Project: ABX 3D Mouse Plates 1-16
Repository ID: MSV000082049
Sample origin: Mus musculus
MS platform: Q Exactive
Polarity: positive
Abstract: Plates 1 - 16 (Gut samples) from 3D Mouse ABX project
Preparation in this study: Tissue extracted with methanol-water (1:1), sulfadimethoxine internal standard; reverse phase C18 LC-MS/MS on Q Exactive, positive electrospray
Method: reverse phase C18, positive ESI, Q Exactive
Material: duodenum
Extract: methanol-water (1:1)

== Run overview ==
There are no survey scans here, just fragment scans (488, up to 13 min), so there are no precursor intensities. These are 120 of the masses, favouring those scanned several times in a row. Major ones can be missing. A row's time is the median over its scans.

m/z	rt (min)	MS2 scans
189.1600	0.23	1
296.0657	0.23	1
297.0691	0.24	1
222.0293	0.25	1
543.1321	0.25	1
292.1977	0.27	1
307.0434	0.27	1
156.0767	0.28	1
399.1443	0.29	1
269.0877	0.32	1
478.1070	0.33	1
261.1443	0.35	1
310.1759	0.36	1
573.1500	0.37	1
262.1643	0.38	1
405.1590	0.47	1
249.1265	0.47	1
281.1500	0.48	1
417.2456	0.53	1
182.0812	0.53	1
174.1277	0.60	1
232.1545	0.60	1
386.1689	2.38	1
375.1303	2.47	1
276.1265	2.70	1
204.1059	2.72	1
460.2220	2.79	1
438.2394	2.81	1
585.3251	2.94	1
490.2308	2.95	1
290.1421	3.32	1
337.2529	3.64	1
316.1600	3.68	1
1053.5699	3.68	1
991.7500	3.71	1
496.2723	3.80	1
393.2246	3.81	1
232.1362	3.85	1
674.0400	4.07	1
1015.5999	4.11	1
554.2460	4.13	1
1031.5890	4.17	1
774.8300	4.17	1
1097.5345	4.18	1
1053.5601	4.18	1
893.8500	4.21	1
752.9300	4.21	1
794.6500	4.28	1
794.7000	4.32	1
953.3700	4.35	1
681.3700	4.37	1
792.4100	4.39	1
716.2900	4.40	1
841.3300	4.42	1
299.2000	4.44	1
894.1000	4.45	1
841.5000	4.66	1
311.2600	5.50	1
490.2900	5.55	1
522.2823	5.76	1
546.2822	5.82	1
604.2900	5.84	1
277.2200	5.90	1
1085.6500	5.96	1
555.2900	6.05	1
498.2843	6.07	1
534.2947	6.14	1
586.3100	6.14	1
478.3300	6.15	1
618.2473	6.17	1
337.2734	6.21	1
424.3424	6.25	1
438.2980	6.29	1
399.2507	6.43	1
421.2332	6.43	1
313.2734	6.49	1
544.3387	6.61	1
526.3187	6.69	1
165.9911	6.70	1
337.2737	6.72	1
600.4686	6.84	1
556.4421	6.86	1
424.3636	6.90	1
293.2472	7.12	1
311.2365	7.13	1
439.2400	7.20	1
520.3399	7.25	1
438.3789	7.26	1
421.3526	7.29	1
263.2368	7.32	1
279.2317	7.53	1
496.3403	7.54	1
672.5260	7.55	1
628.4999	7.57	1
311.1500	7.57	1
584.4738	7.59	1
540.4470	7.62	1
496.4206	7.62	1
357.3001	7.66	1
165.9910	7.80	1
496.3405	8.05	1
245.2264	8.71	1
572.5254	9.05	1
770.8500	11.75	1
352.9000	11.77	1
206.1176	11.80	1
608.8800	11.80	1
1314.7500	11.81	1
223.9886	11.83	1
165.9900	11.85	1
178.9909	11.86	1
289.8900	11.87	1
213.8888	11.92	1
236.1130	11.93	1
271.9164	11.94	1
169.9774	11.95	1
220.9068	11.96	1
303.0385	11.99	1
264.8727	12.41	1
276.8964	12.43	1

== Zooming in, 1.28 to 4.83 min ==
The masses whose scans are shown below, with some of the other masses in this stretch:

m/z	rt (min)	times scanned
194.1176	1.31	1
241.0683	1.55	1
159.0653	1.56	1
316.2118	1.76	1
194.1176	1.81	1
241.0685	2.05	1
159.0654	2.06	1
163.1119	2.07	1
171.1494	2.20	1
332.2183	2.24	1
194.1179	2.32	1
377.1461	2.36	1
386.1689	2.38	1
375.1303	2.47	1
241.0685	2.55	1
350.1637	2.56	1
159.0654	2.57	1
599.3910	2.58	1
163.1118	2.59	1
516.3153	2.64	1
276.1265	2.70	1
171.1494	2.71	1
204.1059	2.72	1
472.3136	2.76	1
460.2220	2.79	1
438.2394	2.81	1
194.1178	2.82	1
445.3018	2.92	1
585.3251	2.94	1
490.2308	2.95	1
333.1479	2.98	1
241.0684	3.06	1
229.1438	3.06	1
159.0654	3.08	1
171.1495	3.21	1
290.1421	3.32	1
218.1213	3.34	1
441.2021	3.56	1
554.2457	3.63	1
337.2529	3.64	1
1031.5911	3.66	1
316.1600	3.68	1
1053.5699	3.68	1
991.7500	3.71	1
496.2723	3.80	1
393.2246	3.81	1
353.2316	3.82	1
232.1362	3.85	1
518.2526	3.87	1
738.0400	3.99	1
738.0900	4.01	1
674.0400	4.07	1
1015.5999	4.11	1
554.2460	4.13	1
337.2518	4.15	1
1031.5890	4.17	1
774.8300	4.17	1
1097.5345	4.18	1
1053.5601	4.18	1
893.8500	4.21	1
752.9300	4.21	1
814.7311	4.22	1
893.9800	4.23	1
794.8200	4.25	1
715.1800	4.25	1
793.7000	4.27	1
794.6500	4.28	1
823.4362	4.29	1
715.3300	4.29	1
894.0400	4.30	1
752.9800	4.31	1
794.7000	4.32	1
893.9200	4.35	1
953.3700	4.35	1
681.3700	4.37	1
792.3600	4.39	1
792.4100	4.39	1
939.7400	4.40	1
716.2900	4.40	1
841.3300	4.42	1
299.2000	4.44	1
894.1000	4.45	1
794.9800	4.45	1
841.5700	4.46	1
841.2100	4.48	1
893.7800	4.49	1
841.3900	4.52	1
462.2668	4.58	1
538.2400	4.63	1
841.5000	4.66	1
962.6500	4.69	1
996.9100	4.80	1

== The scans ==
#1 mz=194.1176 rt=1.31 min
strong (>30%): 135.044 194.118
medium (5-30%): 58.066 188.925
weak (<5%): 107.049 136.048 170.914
[M]+ of C11H16NO2; best candidate, uncertain: (4-carboxyphenyl)methyl-trimethylazanium, C[N+](C)(C)Cc1ccc(C(=O)O)cc1. Confidence 0.57.
Peaks: 58.066 C3H8N+ | 107.049 C7H7O+ (loss of C4H9NO) | 135.044 C8H7O2+ (loss of C3H9N) | 194.118 C11H16NO2+ (precursor)
Chance of each structure for C11H16NO2 [M]+: (4-carboxyphenyl)methyl-trimethylazanium, C[N+](C)(C)Cc1ccc(C(=O)O)cc1: 0.57 | (3-carboxyphenyl)methyl-trimethylazanium, C[N+](C)(C)Cc1cccc(C(=O)O)c1: 0.06 | other: 0.37

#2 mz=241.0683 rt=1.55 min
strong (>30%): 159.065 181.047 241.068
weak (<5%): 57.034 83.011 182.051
[M+Na]+ of C9H14O6; best candidate, uncertain: triacetin, CC(=O)OCC(COC(C)=O)OC(C)=O. Confidence 0.69. Likely class: Glycerolipids.
Peaks: 159.065 C7H11O4+ (loss of C2H3NaO2) | 181.047 C7H10NaO4+ (loss of C2H4O2) | 241.068 C9H14NaO6+ (precursor)
Chance of each structure for C9H14O6 [M+Na]+: triacetin, CC(=O)OCC(COC(C)=O)OC(C)=O: 0.69 | other: 0.31

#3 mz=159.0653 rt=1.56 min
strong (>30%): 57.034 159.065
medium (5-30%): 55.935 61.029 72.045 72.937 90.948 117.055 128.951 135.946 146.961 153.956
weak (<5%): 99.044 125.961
Ion formula probably C7H11O4+. Possibly formed in the source. Confidence 0.74.
Peaks: 57.034 C3H5O+ | 61.029 C2H5O2+ (loss of C5H6O2) | 99.044 C5H7O2+ (loss of C2H4O2) | 117.055 C5H9O3+ (loss of C2H2O) | 159.065 C7H11O4+ (precursor)

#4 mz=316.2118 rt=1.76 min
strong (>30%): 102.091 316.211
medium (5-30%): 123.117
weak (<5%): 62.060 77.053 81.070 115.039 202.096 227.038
C16H30NO5+; most likely C16H29NO5 as [M+H]+. No structure assigned. Confidence 0.89. Likely class: Fatty Acyls.
Peaks: 62.060 C2H8NO+ | 102.091 C5H12NO+ | 123.117 C9H15+ | 316.211 C16H30NO5+ (precursor)
Chance of each structure for C16H29NO5 [M+H]+: COC(=O)CCC(=O)OCCN1C(C)(C)CC(O)CC1(C)C: 0.11 | CC1(C)CC(OC(=O)CCCC(=O)O)CC(C)(C)N1CCO (in silico): 0.03 | COC(=O)CCC(=O)OC1CC(C)(C)N(CCO)C(C)(C)C1 (in silico): 0.03 | other: 0.83

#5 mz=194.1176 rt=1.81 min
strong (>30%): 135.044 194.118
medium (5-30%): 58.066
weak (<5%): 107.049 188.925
[M]+ of C11H16NO2; best candidate, uncertain: (4-carboxyphenyl)methyl-trimethylazanium, C[N+](C)(C)Cc1ccc(C(=O)O)cc1. Confidence 0.58.
Peaks: 58.066 C3H8N+ | 107.049 C7H7O+ (loss of C4H9NO) | 135.044 C8H7O2+ (loss of C3H9N) | 194.118 C11H16NO2+ (precursor)
Chance of each structure for C11H16NO2 [M]+: (4-carboxyphenyl)methyl-trimethylazanium, C[N+](C)(C)Cc1ccc(C(=O)O)cc1: 0.58 | (3-carboxyphenyl)methyl-trimethylazanium, C[N+](C)(C)Cc1cccc(C(=O)O)c1: 0.06 | other: 0.36

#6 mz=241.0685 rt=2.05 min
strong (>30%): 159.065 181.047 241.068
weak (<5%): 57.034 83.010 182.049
[M+Na]+ of C9H14O6; best candidate, uncertain: triacetin, CC(=O)OCC(COC(C)=O)OC(C)=O. Confidence 0.69. Likely class: Glycerolipids.
Peaks: 159.065 C7H11O4+ (loss of C2H3NaO2) | 181.047 C7H10NaO4+ (loss of C2H4O2) | 241.068 C9H14NaO6+ (precursor)
Chance of each structure for C9H14O6 [M+Na]+: triacetin, CC(=O)OCC(COC(C)=O)OC(C)=O: 0.69 | other: 0.31

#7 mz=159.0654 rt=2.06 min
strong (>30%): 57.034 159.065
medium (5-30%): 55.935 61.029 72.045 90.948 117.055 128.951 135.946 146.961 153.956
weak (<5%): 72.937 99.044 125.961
Ion formula probably C7H11O4+. Possibly formed in the source. Confidence 0.74.
Peaks: 57.034 C3H5O+ | 61.029 C2H5O2+ (loss of C5H6O2) | 117.055 C5H9O3+ (loss of C2H2O) | 159.065 C7H11O4+ (precursor)

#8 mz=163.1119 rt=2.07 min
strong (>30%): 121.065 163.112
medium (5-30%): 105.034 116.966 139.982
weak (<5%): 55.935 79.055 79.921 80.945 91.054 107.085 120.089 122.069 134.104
C11H15O+; most likely C11H14O as [M+H]+. No structure assigned. Confidence 0.90.
Peaks: 105.034 C7H5O+ (loss of C4H10) | 121.065 C8H9O+ (loss of C3H6) | 163.112 C11H15O+ (precursor)
Chance of each structure for C11H14O [M+H]+: 4'-Isopropylacetophenone, CC(=O)c1ccc(C(C)C)cc1: 0.44 | other: 0.56

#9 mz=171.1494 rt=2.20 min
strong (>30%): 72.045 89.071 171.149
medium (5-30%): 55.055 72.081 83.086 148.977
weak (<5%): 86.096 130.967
C9H19N2O+; most likely C9H18N2O as [M+H]+. No structure assigned. Confidence 0.90.
Peaks: 55.055 C4H7+ | 72.045 C3H6NO+ (loss of C6H13N) | 72.081 C4H10N+ (loss of C5H9NO) | 83.086 C6H11+ (loss of C3H8N2O) | 89.071 C3H9N2O+ (loss of C6H10) | 171.149 C9H19N2O+ (precursor)
Chance of each structure for C9H18N2O [M+H]+: 3-Cyclohexyl-1,1-dimethylurea, CN(C)C(=O)NC1CCCCC1: 0.28 | other: 0.72

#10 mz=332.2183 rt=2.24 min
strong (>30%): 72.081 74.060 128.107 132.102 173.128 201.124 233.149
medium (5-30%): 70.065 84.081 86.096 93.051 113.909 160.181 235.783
C15H30N3O5+; most likely C15H29N3O5 as [M+H]+. No structure assigned. Confidence 0.99. Likely class: Polypeptides.
Peaks: 70.065 C4H8N+ | 72.081 C4H10N+ | 74.060 C3H8NO+ | 84.081 C5H10N+ | 86.096 C5H12N+ | 128.107 C7H14NO+ | 132.102 C6H14NO2+ | 160.181 C8H22N3+ | 173.128 C8H17N2O2+ | 201.124 C9H17N2O3+ | 233.149 C10H21N2O4+ (loss of C5H9NO)
Chance of each structure for C15H29N3O5 [M+H]+: Val-Thr-Leu, CC(C)CC(NC(=O)C(NC(=O)C(N)C(C)C)C(C)O)C(=O)O: 0.16 | Val-Thr-Ile, CCC(C)C(NC(=O)C(NC(=O)C(N)C(C)C)C(C)O)C(=O)O: 0.06 | other: 0.78

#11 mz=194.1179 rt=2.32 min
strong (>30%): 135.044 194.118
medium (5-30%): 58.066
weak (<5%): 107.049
[M]+ of C11H16NO2; best candidate, uncertain: (4-carboxyphenyl)methyl-trimethylazanium, C[N+](C)(C)Cc1ccc(C(=O)O)cc1. Confidence 0.58.
Peaks: 58.066 C3H8N+ | 107.049 C7H7O+ (loss of C4H9NO) | 135.044 C8H7O2+ (loss of C3H9N) | 194.118 C11H16NO2+ (precursor)
Chance of each structure for C11H16NO2 [M]+: (4-carboxyphenyl)methyl-trimethylazanium, C[N+](C)(C)Cc1ccc(C(=O)O)cc1: 0.58 | (3-carboxyphenyl)methyl-trimethylazanium, C[N+](C)(C)Cc1cccc(C(=O)O)c1: 0.06 | other: 0.36

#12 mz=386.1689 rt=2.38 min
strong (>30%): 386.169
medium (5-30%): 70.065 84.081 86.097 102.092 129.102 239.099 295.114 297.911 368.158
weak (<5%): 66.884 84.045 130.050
Ion formula probably C18H25N3NaO5+. This ion alone may not settle the call. Confidence 0.73.
Peaks: 70.065 C4H8N+ | 84.045 C4H6NO+ | 84.081 C5H10N+ | 86.097 C5H12N+ | 102.092 C5H12NO+ | 129.102 C6H13N2O+ | 130.050 C5H8NO3+ | 295.114 C11H18N3NaO5+• | 368.158 C18H23N3NaO4+ (loss of H2O) | 386.169 C18H25N3NaO5+ (precursor)

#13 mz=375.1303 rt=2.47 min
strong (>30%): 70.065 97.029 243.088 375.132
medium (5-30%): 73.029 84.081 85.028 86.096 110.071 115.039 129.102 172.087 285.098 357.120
Ion formula probably C17H19N4O6+. Confidence 0.59. Likely class: Pteridines and derivatives.
Peaks: 70.065 C4H8N+ | 73.029 C3H5O2+ | 84.081 C5H10N+ | 85.028 C4H5O2+ | 86.096 C5H12N+ | 97.029 C5H5O2+ | 110.071 C5H8N3+ | 115.039 C5H7O3+ | 129.102 C6H13N2O+ | 172.087 C10H10N3+ | 243.088 C12H11N4O2+ | 285.098 C14H13N4O3+ (loss of C3H6O3) | 357.120 C17H17N4O5+ (loss of H2O) | 375.132 C17H19N4O6+ (precursor)
Chance of each structure for C17H18N4O6 [M+H]+: Vitamin B2 aldehyde, Cc1cc2nc3c(=O)[nH]c(=O)nc-3n(CC(O)C(O)C(O)C=O)c2cc1C: 0.27 | Cc1cc2nc3c(=O)[nH]c(=O)nc-3n(CC3OC(O)C(O)C3O)c2cc1C: 0.09 | other: 0.64

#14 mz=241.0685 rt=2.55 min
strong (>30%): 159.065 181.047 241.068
[M+Na]+ of C9H14O6; best candidate, uncertain: triacetin, CC(=O)OCC(COC(C)=O)OC(C)=O. Confidence 0.69. Likely class: Glycerolipids.
Peaks: 159.065 C7H11O4+ (loss of C2H3NaO2) | 181.047 C7H10NaO4+ (loss of C2H4O2) | 241.068 C9H14NaO6+ (precursor)
Chance of each structure for C9H14O6 [M+Na]+: triacetin, CC(=O)OCC(COC(C)=O)OC(C)=O: 0.69 | other: 0.31

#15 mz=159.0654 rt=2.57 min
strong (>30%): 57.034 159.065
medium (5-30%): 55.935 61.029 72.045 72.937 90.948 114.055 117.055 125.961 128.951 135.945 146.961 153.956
Ion formula probably C7H11O4+. Possibly formed in the source. Confidence 0.74.
Peaks: 57.034 C3H5O+ | 61.029 C2H5O2+ (loss of C5H6O2) | 117.055 C5H9O3+ (loss of C2H2O) | 159.065 C7H11O4+ (precursor)

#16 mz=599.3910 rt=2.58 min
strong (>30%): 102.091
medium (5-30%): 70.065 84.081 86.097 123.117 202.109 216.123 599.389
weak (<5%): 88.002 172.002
Low-mass fragments fit 123.117 C9H15+, 102.091 C5H12NO+, 86.097 C5H12N+, 84.081 C5H10N+, 70.065 C4H8N+. No confident formula. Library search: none.

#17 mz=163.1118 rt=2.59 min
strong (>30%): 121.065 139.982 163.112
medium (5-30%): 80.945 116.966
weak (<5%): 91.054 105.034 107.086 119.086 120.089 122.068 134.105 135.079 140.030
C11H15O+; most likely C11H14O as [M+H]+. No structure assigned. Confidence 0.89.
Peaks: 105.034 C7H5O+ (loss of C4H10) | 107.086 C8H11+ (loss of C3H4O) | 121.065 C8H9O+ (loss of C3H6) | 163.112 C11H15O+ (precursor)
Chance of each structure for C11H14O [M+H]+: 4'-Isopropylacetophenone, CC(=O)c1ccc(C(C)C)cc1: 0.44 | other: 0.56

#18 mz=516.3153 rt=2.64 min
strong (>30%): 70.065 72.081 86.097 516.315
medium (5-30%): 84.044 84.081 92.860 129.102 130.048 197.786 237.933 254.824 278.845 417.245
C22H42N7O7+; most likely C22H41N7O7 as [M+H]+. No structure assigned. A better scan would help confirm this. Confidence 0.75.
Peaks: 70.065 C4H8N+ | 72.081 C4H10N+ | 84.044 C4H6NO+ | 84.081 C5H10N+ | 86.097 C5H12N+ | 129.102 C6H13N2O+ | 417.245 C17H33N6O6+ (loss of C5H9NO) | 516.315 C22H42N7O7+ (precursor)

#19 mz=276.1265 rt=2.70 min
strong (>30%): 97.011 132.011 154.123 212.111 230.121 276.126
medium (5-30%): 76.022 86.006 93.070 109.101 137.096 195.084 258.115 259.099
[M+H]+ of C12H21NO4S; best candidate, uncertain: 2-(7-carboxyheptyl)-1,3-thiazolidine-4-carboxylic acid, O=C(O)CCCCCCCC1NC(C(=O)O)CS1. Confidence 0.68. Likely class: Carboxylic acids and derivatives.
Peaks: 76.022 C2H6NS+ | 86.006 C3H4NS+ | 93.070 C7H9+ | 97.011 C5H5S+ | 109.101 C8H13+ | 132.011 C4H6NO2S+ | 137.096 C9H13O+ | 154.123 C9H16NO+ | 195.084 C11H15OS+ | 212.111 C11H18NOS+ (loss of CH2O2 + H2O) | 230.121 C11H20NO2S+ (loss of CH2O2) | 258.115 C12H20NO3S+ (loss of H2O) | 276.126 C12H22NO4S+ (precursor)
Chance of each structure for C12H21NO4S [M+H]+: 2-(7-carboxyheptyl)-1,3-thiazolidine-4-carboxylic acid, O=C(O)CCCCCCCC1NC(C(=O)O)CS1: 0.68 | other: 0.32

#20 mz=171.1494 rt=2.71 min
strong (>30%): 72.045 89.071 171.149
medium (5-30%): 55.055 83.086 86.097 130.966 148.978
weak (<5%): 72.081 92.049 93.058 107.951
C9H19N2O+; most likely C9H18N2O as [M+H]+. No structure assigned. Confidence 0.89.
Peaks: 55.055 C4H7+ | 72.045 C3H6NO+ (loss of C6H13N) | 83.086 C6H11+ (loss of C3H8N2O) | 86.097 C5H12N+ (loss of C4H7NO) | 89.071 C3H9N2O+ (loss of C6H10) | 171.149 C9H19N2O+ (precursor)
Chance of each structure for C9H18N2O [M+H]+: 3-Cyclohexyl-1,1-dimethylurea, CN(C)C(=O)NC1CCCCC1: 0.28 | other: 0.72

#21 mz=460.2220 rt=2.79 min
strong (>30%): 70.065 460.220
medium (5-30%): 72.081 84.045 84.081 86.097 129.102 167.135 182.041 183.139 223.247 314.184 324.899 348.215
C25H31N3NaO4+; most likely C25H31N3O4 as [M+Na]+. No structure assigned. Confidence 0.72.
Peaks: 70.065 C4H8N+ | 72.081 C4H10N+ | 84.045 C4H6NO+ | 84.081 C5H10N+ | 86.097 C5H12N+ | 129.102 C6H13N2O+ | 314.184 C16H25N3NaO2+ | 460.220 C25H31N3NaO4+ (precursor)
Chance of each structure for C25H31N3O4 [M+Na]+: Dicoumaroyl Spermidine, O=C(C=Cc1ccc(O)cc1)NCCCCNCCCNC(=O)C=Cc1ccc(O)cc1: 0.14 | O=C1CC(c2ccc(O)cc2)NCCCN(C(=O)C=Cc2ccc(O)cc2)CCCCN1: 0.13 | Lunarine, O=C1CCC23C=CC(=O)NCCCCNCCCNC(=O)C=Cc4ccc(c2c4)OC3C1: 0.08 | other: 0.65

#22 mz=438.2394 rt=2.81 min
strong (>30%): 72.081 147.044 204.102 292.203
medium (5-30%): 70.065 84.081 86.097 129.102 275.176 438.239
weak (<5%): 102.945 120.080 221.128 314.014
Elutes with scan 21, and together they fit one molecule, C25H31N3O4, as [M+Na]+ there and [M+H]+ here. [M+H]+ of C25H31N3O4. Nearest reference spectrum Dicoumaroyl Spermidine, O=C(C=Cc1ccc(O)cc1)NCCCCNCCCNC(=O)C=Cc1ccc(O)cc1; the fit is partial, so an isomer is as likely. (Benzenoids / Benzene and substituted derivatives).
Peaks: 72.081 C4H10N+ | 147.044 C9H7O2+ | 204.102 C12H14NO2+ | 221.128 C12H17N2O2+ | 275.176 C16H23N2O2+ | 292.203 C16H26N3O2+ | 438.239 C25H32N3O4+ (precursor)

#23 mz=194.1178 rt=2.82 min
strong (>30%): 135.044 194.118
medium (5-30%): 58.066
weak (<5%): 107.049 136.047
[M]+ of C11H16NO2; best candidate, uncertain: (4-carboxyphenyl)methyl-trimethylazanium, C[N+](C)(C)Cc1ccc(C(=O)O)cc1. Confidence 0.58.
Peaks: 58.066 C3H8N+ | 107.049 C7H7O+ (loss of C4H9NO) | 135.044 C8H7O2+ (loss of C3H9N) | 194.118 C11H16NO2+ (precursor)
Chance of each structure for C11H16NO2 [M]+: (4-carboxyphenyl)methyl-trimethylazanium, C[N+](C)(C)Cc1ccc(C(=O)O)cc1: 0.58 | (3-carboxyphenyl)methyl-trimethylazanium, C[N+](C)(C)Cc1cccc(C(=O)O)c1: 0.06 | other: 0.36

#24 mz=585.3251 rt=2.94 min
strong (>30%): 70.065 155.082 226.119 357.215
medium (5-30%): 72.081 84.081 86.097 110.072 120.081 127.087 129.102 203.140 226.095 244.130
C26H45N6O9+; most likely C26H44N6O9 as [M+H]+. No structure assigned. Confidence 0.89. Likely class: Polypeptides.
Peaks: 70.065 C4H8N+ | 72.081 C4H10N+ | 84.081 C5H10N+ | 86.097 C5H12N+ | 110.072 C5H8N3+ | 120.081 C8H10N+ | 127.087 C6H11N2O+ | 129.102 C6H13N2O+ | 155.082 C7H11N2O2+ | 203.140 C9H19N2O3+ | 226.119 C10H16N3O3+ | 244.130 C10H18N3O4+

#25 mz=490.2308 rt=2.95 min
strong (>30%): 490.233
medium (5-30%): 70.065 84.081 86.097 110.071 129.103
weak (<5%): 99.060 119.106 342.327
Tentatively COc1cc(C=CC(=O)N(CCCCN)CCCNC(=O)C=Cc2ccc(O)cc2)ccc1O or a related isomer (C26H33N3O5, [M+Na]+). This ion alone may not settle the call. Confidence 0.52.
Peaks: 70.065 C4H8N+ | 84.081 C5H10N+ | 86.097 C5H12N+ | 110.071 C5H8N3+ | 129.103 C6H13N2O+ | 490.233 C26H33N3NaO5+ (precursor)

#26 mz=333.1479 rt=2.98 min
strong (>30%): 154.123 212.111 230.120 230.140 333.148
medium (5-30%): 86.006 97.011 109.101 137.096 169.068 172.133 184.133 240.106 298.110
C14H25N2O5S+; most likely C14H24N2O5S as [M+H]+. No structure assigned. Confidence 0.87. Likely class: Carboxylic acids and derivatives.
Peaks: 86.006 C3H4NS+ | 97.011 C5H5S+ | 109.101 C8H13+ | 137.096 C9H13O+ | 154.123 C9H16NO+ | 169.068 C9H13OS+ | 172.133 C9H18NO2+ | 184.133 C10H18NO2+ | 212.111 C11H18NOS+ | 230.120 C11H20NO2S+ | 230.140 C11H20NO4+ | 240.106 C12H18NO2S+ (loss of C2H7NO3) | 298.110 C14H20NO4S+ (loss of H2O + NH3) | 333.148 C14H25N2O5S+ (precursor)
Chance of each structure for C14H24N2O5S [M+H]+: O=C(O)CCCCCCCC1NC(C(=O)NCC(=O)O)CS1 (in silico): 0.17 | other: 0.83

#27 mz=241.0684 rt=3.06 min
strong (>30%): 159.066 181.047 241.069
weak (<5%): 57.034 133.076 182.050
[M+Na]+ of C9H14O6; best candidate, uncertain: triacetin, CC(=O)OCC(COC(C)=O)OC(C)=O. Confidence 0.69. Likely class: Glycerolipids.
Peaks: 159.066 C7H11O4+ (loss of C2H3NaO2) | 181.047 C7H10NaO4+ (loss of C2H4O2) | 241.069 C9H14NaO6+ (precursor)
Chance of each structure for C9H14O6 [M+Na]+: triacetin, CC(=O)OCC(COC(C)=O)OC(C)=O: 0.69 | other: 0.31

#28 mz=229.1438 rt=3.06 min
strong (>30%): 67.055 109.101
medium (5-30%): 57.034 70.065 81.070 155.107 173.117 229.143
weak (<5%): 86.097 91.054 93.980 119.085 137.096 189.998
Low-mass fragments fit 173.117 C9H17O3+, 155.107 C9H15O2+, 109.101 C8H13+, 81.070 C6H9+, 70.065 C4H8N+, 67.055 C5H7+, 57.034 C3H5O+. No confident formula. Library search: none.

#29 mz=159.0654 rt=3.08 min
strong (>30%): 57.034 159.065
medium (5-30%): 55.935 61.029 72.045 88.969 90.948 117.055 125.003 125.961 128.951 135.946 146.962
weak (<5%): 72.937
Ion formula probably C7H11O4+. Possibly formed in the source. Confidence 0.74.
Peaks: 57.034 C3H5O+ | 61.029 C2H5O2+ (loss of C5H6O2) | 117.055 C5H9O3+ (loss of C2H2O) | 159.065 C7H11O4+ (precursor)

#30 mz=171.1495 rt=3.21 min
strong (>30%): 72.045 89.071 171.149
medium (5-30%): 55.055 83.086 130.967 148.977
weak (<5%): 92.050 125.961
C9H19N2O+; most likely C9H18N2O as [M+H]+. No structure assigned. Confidence 0.90.
Peaks: 55.055 C4H7+ | 72.045 C3H6NO+ (loss of C6H13N) | 83.086 C6H11+ (loss of C3H8N2O) | 89.071 C3H9N2O+ (loss of C6H10) | 171.149 C9H19N2O+ (precursor)
Chance of each structure for C9H18N2O [M+H]+: 3-Cyclohexyl-1,1-dimethylurea, CN(C)C(=O)NC1CCCCC1: 0.28 | other: 0.72

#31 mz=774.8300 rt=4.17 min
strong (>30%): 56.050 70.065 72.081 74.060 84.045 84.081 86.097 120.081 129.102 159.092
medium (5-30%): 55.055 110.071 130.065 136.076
Low-mass fragments fit 159.092 C10H11N2+, 136.076 C8H10NO+, 130.065 C9H8N+, 129.102 C6H13N2O+, 120.081 C8H10N+, 110.071 C5H8N3+, 86.097 C5H12N+, 84.081 C5H10N+, 84.045 C4H6NO+, 74.060 C3H8NO+, 72.081 C4H10N+, 70.065 C4H8N+, 56.050 C3H6N+, 55.055 C4H7+. No confident formula. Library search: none.

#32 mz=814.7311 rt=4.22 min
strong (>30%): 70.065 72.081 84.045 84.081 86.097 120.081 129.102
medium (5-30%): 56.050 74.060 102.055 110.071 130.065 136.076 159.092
Low-mass fragments fit 159.092 C10H11N2+, 136.076 C8H10NO+, 130.065 C9H8N+, 129.102 C6H13N2O+, 120.081 C8H10N+, 110.071 C5H8N3+, 102.055 C4H8NO2+, 86.097 C5H12N+, 84.081 C5H10N+, 84.045 C4H6NO+, 74.060 C3H8NO+, 72.081 C4H10N+, 70.065 C4H8N+, 56.050 C3H6N+. No confident formula. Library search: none.

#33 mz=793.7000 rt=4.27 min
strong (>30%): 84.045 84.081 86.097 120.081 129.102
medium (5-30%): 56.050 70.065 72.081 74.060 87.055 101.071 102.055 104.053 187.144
Low-mass fragments fit 129.102 C6H13N2O+, 120.081 C8H10N+, 102.055 C4H8NO2+, 101.071 C4H9N2O+, 87.055 C3H7N2O+, 86.097 C5H12N+, 84.081 C5H10N+, 84.045 C4H6NO+, 74.060 C3H8NO+, 72.081 C4H10N+, 70.065 C4H8N+, 56.050 C3H6N+. No confident formula. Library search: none.

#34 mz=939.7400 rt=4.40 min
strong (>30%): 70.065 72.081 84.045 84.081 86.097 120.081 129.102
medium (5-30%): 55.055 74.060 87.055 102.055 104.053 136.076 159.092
Low-mass fragments fit 159.092 C10H11N2+, 136.076 C8H10NO+, 129.102 C6H13N2O+, 120.081 C8H10N+, 102.055 C4H8NO2+, 87.055 C3H7N2O+, 86.097 C5H12N+, 84.081 C5H10N+, 84.045 C4H6NO+, 74.060 C3H8NO+, 72.081 C4H10N+, 70.065 C4H8N+, 55.055 C4H7+. No confident formula. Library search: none.

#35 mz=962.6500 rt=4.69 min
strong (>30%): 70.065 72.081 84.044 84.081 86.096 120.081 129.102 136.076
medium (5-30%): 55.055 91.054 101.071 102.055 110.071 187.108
Low-mass fragments fit 136.076 C8H10NO+, 129.102 C6H13N2O+, 120.081 C8H10N+, 110.071 C5H8N3+, 102.055 C4H8NO2+, 101.071 C4H9N2O+, 91.054 C7H7+, 86.096 C5H12N+, 84.081 C5H10N+, 84.044 C4H6NO+, 72.081 C4H10N+, 70.065 C4H8N+, 55.055 C4H7+. No confident formula. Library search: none.

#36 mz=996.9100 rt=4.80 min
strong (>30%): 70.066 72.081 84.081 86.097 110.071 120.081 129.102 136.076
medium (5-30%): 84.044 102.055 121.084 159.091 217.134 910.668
Low-mass fragments fit 159.091 C10H11N2+, 136.076 C8H10NO+, 129.102 C6H13N2O+, 120.081 C8H10N+, 110.071 C5H8N3+, 102.055 C4H8NO2+, 86.097 C5H12N+, 84.081 C5H10N+, 84.044 C4H6NO+, 72.081 C4H10N+, 70.066 C4H8N+. No confident formula. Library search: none.

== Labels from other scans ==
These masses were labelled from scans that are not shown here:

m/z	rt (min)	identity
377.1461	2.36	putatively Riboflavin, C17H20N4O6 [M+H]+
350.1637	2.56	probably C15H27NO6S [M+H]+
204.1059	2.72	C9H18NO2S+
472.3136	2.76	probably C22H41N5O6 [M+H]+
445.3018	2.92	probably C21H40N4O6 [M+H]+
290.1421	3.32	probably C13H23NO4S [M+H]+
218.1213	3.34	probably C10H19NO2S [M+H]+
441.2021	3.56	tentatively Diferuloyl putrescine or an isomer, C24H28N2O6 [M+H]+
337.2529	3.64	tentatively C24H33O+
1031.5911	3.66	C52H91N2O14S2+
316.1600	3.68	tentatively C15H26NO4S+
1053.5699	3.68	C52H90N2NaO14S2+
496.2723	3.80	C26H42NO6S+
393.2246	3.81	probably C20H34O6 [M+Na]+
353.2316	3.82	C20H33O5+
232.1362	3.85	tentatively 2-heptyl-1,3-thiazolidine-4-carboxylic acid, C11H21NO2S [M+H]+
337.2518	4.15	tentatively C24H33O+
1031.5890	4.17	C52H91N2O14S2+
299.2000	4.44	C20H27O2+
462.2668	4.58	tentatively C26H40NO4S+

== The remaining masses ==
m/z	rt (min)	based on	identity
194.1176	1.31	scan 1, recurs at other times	tentatively (4-carboxyphenyl)methyl-trimethylazanium, C11H16NO2 [M]+, usually a lab contaminant (perhaps background, or a peak's tail)
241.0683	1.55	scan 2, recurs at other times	tentatively triacetin, C9H14O6 [M+Na]+ (perhaps background, or a peak's tail)
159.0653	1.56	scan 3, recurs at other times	tentatively C7H11O4+ (perhaps background, or a peak's tail)
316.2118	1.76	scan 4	probably C16H29NO5 [M+H]+
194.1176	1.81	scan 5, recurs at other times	tentatively (4-carboxyphenyl)methyl-trimethylazanium, C11H16NO2 [M]+, usually a lab contaminant (perhaps background, or a peak's tail)
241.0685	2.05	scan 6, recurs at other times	tentatively triacetin, C9H14O6 [M+Na]+ (perhaps background, or a peak's tail)
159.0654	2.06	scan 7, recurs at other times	tentatively C7H11O4+ (perhaps background, or a peak's tail)
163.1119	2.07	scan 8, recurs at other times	probably C11H14O [M+H]+ (perhaps background, or a peak's tail)
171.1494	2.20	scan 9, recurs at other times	probably C9H18N2O [M+H]+ (perhaps background, or a peak's tail)
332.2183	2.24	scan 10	probably C15H29N3O5 [M+H]+
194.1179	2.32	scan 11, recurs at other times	tentatively (4-carboxyphenyl)methyl-trimethylazanium, C11H16NO2 [M]+, usually a lab contaminant (perhaps background, or a peak's tail)
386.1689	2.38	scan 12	tentatively C18H25N3NaO5+
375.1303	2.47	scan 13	tentatively C17H19N4O6+
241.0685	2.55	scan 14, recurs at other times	tentatively triacetin, C9H14O6 [M+Na]+ (perhaps background, or a peak's tail)
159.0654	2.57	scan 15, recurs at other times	tentatively C7H11O4+ (perhaps background, or a peak's tail)
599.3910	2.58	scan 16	unlabelled
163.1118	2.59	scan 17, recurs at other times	probably C11H14O [M+H]+ (perhaps background, or a peak's tail)
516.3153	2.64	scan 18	probably C22H41N7O7 [M+H]+
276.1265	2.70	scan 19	tentatively 2-(7-carboxyheptyl)-1,3-thiazolidine-4-carboxylic acid, C12H21NO4S [M+H]+
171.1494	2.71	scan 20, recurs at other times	probably C9H18N2O [M+H]+ (perhaps background, or a peak's tail)
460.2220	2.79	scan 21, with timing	probably [M+Na]+ of the molecule that gives 438.2394 (tentatively Dicoumaroyl Spermidine or an isomer)
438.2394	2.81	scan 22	tentatively Dicoumaroyl Spermidine or an isomer, C25H31N3O4 [M+H]+
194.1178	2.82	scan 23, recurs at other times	tentatively (4-carboxyphenyl)methyl-trimethylazanium, C11H16NO2 [M]+, usually a lab contaminant (perhaps background, or a peak's tail)
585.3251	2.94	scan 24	probably C26H44N6O9 [M+H]+
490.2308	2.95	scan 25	tentatively COc1cc(C=CC(=O)N(CCCCN)CCCNC(=O)C=Cc2ccc(O)cc2)ccc1O or an isomer, C26H33N3O5 [M+Na]+
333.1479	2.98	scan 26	probably C14H24N2O5S [M+H]+
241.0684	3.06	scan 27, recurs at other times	tentatively triacetin, C9H14O6 [M+Na]+ (perhaps background, or a peak's tail)
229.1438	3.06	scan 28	unlabelled
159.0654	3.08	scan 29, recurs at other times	tentatively C7H11O4+ (perhaps background, or a peak's tail)
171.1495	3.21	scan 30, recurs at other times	probably C9H18N2O [M+H]+ (perhaps background, or a peak's tail)
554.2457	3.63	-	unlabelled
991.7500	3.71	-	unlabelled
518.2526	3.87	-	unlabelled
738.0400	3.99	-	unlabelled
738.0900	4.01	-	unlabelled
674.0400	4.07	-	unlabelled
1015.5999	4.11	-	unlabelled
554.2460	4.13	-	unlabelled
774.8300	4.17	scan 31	unlabelled
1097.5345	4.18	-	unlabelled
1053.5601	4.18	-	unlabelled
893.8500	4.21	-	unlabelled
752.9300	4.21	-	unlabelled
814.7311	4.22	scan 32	unlabelled
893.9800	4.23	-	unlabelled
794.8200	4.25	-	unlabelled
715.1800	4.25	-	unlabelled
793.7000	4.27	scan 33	unlabelled
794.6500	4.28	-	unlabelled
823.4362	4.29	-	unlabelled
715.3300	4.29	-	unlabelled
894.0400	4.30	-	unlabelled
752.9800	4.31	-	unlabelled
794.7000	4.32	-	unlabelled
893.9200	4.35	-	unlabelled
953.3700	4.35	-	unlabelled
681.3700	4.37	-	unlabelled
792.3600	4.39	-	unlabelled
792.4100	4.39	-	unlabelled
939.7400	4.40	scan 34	unlabelled
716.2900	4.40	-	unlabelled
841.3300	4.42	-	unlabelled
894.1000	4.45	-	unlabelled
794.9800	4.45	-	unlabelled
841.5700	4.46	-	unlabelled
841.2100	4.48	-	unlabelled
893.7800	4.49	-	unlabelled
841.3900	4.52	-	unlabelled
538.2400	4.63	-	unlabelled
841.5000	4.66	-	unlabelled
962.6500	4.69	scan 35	unlabelled
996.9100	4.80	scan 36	unlabelled

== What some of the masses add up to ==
- At 2.81 min, 2 masses probably come from one molecule, tentatively Dicoumaroyl Spermidine or an isomer (C25H31N3O4): 438.2394 [M+H]+ and 460.2220 [M+Na]+.